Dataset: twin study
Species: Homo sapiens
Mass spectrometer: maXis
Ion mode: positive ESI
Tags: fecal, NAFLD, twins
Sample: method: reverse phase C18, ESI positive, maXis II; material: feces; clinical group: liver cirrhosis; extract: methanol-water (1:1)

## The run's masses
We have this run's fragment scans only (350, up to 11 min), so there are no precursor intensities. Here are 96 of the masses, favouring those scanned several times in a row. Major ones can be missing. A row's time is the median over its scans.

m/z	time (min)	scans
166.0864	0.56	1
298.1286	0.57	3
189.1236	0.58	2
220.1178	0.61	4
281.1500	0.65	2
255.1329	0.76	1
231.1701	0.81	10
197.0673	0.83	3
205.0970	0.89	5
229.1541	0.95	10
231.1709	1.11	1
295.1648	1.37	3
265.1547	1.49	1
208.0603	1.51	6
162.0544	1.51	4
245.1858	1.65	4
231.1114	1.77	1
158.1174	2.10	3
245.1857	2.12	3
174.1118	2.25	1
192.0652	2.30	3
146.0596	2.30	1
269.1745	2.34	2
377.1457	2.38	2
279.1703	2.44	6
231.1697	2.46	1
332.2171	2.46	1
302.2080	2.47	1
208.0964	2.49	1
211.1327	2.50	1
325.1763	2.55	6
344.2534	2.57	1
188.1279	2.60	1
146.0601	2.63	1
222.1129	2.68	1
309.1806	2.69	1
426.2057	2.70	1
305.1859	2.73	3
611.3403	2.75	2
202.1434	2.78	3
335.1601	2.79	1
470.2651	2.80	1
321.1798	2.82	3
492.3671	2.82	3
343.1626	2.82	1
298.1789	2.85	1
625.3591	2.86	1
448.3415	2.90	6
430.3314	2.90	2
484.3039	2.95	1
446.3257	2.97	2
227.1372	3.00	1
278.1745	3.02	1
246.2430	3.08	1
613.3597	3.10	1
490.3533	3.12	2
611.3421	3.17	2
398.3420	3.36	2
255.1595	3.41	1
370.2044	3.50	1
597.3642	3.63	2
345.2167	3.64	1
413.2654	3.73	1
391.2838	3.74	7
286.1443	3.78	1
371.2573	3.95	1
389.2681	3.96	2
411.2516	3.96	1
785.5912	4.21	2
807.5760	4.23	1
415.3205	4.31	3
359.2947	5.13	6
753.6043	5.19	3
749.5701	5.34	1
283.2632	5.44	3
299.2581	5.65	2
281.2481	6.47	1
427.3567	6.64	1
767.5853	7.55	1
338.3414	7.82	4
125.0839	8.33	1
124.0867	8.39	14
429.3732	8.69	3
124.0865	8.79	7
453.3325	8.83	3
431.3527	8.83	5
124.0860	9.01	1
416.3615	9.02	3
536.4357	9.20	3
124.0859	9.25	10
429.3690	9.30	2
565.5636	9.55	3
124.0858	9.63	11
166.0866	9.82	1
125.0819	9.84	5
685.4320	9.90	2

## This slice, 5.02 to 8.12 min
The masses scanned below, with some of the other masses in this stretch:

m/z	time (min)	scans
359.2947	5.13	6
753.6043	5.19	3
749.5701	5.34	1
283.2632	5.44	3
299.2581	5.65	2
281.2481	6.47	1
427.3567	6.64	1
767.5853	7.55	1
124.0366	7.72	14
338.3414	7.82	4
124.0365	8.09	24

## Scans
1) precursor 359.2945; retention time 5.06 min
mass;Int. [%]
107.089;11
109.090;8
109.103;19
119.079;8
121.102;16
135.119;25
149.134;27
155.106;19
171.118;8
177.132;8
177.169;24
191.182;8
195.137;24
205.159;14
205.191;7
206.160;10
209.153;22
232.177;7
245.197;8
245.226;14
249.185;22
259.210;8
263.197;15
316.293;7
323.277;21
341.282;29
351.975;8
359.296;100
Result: Neutral losses: H2O to 341.282. Tentatively Lithocholic acid, CC(CCC(=O)O)C1CCC2C3CCC4CC(O)CCC4(C)C3CCC12C or a related isomer (C24H40O3, [M+H-H2O]+).

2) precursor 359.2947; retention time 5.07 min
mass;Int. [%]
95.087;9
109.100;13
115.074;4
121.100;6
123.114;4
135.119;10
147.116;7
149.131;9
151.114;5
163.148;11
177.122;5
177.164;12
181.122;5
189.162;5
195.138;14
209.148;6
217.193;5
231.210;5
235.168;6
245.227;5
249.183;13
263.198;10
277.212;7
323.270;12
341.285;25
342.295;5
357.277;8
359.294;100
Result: Assigned product ions: 249.183 C16H25O2+, 195.138 C12H19O2+, 177.164 C13H21+, 109.100 C8H13+. Ion formula C24H39O2+; adduct and structure open. Likely class: Steroids and steroid derivatives.

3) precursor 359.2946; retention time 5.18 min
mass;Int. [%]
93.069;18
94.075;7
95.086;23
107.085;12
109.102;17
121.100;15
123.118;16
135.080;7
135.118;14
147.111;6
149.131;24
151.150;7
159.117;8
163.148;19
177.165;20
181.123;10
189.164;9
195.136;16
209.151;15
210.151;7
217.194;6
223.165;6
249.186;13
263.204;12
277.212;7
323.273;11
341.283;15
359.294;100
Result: Neutral losses: H2O to 341.283, 2 H2O to 323.273. Ion formula C24H39O2+; adduct and structure open. Likely class: Steroids and steroid derivatives.
Chance of each structure for C24H40O3 [M+H-H2O]+:
CC(CCC(=O)O)C1CCC2C3CCC4CCCC(O)C4(C)C3CCC12C 0.06
CC(CCC1CCC2C3C(O)CC4CCCCC4(C)C3CCC12C)C(=O)O 0.06
Lithocholic acid, CC(CCC(=O)O)C1CCC2C3CCC4CC(O)CCC4(C)C3CCC12C 0.05
CC(CCC1CCC2C3CCC4CC(O)CCC4(C)C3CCC12C)C(=O)O 0.05
something else 0.78

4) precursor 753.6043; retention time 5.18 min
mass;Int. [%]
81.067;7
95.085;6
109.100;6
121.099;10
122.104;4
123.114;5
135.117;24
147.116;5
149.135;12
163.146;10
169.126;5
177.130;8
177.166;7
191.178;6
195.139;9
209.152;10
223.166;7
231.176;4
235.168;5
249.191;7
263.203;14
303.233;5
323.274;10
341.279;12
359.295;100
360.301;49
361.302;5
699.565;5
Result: Elutes with scan 1, and together they fit one molecule, C24H40O3, as [M+H-H2O]+ there and [2M+H]+ here. The ion is then C48H81O6+.

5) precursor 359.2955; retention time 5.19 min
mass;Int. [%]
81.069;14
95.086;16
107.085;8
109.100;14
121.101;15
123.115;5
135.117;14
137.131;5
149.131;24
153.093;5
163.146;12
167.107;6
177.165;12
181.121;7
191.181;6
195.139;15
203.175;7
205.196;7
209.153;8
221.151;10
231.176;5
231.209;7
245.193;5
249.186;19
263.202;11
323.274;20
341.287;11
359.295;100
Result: Neutral losses: 2 H2O to 323.274. [M+H-H2O]+ of C24H40O3; best candidate, uncertain: Lithocholic acid, CC(CCC(=O)O)C1CCC2C3CCC4CC(O)CCC4(C)C3CCC12C. Likely class: Steroids and steroid derivatives.
Chance of each structure for C24H40O3 [M+H-H2O]+:
Lithocholic acid, CC(CCC(=O)O)C1CCC2C3CCC4CC(O)CCC4(C)C3CCC12C 0.51
CC(CCC(=O)O)C1CCC2C3CCC4(O)CCCCC4(C)C3CCC12C 0.04
CC(CCC(=O)O)C1CCC2C3CCC4CCCC(O)C4(C)C3CCC12C 0.04
something else 0.41

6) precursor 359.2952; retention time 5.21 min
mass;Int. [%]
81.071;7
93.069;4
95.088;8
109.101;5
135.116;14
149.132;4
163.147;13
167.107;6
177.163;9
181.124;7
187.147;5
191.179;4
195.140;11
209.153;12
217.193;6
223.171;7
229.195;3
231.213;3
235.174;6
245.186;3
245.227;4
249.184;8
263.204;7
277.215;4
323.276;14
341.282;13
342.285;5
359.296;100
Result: Small ions: 167.107 C10H15O2+, 149.132 C11H17+, 135.116 C10H15+, 109.101 C8H13+. No formula scored well. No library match.

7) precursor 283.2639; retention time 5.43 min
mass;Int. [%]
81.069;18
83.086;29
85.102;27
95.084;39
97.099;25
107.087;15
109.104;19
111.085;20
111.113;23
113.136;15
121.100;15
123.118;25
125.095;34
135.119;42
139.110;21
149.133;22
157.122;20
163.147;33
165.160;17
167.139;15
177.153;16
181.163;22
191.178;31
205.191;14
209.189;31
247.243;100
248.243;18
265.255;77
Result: Neutral losses: 2 H2O to 247.243. Ion formula C18H35O2+; adduct and structure open.

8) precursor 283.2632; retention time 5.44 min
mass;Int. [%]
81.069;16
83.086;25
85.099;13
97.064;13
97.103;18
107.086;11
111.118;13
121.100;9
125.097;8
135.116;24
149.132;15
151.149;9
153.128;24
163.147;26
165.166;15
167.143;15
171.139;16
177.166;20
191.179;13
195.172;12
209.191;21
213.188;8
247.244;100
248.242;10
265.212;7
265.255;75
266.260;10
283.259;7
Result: Ion formula C18H35O2+; adduct and structure open. A better scan would help confirm this.

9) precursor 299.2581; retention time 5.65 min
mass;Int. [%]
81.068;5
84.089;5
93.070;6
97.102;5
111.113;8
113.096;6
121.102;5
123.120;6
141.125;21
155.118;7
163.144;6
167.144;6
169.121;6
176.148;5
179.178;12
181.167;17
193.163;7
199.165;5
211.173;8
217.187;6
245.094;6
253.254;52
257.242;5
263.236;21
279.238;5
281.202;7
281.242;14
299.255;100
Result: Neutral losses: 2 H2O to 263.236. Small ions: 93.070 C7H9+. No formula scored well. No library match.

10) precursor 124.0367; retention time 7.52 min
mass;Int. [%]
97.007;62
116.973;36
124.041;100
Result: Ion formula probably C6H6NO2+.

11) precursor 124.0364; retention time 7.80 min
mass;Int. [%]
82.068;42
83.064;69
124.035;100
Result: Ion formula probably C4H7NNaO2+. A better scan would help confirm this.

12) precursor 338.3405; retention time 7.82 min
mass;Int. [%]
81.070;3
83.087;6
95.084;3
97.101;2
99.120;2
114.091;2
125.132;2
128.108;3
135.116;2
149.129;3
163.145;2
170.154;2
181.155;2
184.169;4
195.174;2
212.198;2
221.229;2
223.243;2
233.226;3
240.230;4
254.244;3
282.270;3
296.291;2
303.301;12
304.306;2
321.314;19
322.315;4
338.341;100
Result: Neutral losses: NH3 to 321.314, C3H6 to 296.291. Ion formula C22H44NO+; adduct and structure open. A better scan would help confirm this.

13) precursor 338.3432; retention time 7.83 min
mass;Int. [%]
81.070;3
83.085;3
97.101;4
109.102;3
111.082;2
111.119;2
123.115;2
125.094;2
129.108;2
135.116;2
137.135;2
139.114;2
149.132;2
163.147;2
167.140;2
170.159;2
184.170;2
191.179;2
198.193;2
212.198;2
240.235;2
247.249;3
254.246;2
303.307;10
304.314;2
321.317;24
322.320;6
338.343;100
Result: Neutral losses: NH3 to 321.317, H2O + NH3 to 303.307. Small ions: 135.116 C10H15+, 109.102 C8H13+, 97.101 C7H13+, 83.085 C6H11+, 81.070 C6H9+. No formula scored well. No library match.

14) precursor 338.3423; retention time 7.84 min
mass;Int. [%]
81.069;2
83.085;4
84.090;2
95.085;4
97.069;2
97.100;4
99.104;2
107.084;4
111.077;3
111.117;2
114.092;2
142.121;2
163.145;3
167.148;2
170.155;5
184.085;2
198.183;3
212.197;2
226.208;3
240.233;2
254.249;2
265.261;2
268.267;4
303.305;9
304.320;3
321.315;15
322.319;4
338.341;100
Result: Neutral losses: NH3 to 321.315, H2O + NH3 to 303.305. Likely the lipid FA 22:1 amide (C22H43NO, [M+H]+).

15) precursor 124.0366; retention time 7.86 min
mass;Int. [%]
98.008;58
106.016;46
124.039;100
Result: Ion formula probably C4H7NNaO2+. A better scan would help confirm this.

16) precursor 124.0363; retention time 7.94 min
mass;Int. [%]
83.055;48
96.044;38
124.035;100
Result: Ion formula probably C4H7NNaO2+. A better scan would help confirm this.

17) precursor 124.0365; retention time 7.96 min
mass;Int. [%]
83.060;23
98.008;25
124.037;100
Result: Ion formula probably C4H7NNaO2+. A better scan would help confirm this.

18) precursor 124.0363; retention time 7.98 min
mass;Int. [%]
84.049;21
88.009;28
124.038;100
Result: Ion formula probably C4H7NNaO2+. A better scan would help confirm this.

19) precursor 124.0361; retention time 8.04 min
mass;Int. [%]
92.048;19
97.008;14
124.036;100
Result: Ion formula probably C4H7NNaO2+. A better scan would help confirm this.

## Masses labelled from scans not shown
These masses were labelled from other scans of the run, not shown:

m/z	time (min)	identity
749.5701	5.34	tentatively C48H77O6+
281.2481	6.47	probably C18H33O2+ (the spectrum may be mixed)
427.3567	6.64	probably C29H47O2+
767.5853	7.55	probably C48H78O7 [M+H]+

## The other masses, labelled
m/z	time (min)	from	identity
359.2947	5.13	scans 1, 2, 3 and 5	tentatively Lithocholic acid or an isomer, C24H40O3 [M+H-H2O]+
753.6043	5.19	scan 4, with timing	probably [2M+H]+ of the molecule that gives 359.2947 (tentatively Lithocholic acid or an isomer)
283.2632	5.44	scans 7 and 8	probably C18H35O2+
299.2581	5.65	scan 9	no label
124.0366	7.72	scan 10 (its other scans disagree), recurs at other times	tentatively C6H6NO2+ (perhaps background, or a peak's tail)
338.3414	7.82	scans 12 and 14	likely FA 22:1 amide, C22H43NO [M+H]+, usually a lab contaminant
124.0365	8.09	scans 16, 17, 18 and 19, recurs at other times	tentatively C4H7NNaO2+ (perhaps background, or a peak's tail)

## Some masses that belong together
- At 5.13 min, 2 masses probably come from one molecule, tentatively Lithocholic acid or an isomer (C24H40O3): 359.2947 [M+H-H2O]+ and 753.6043 [2M+H]+.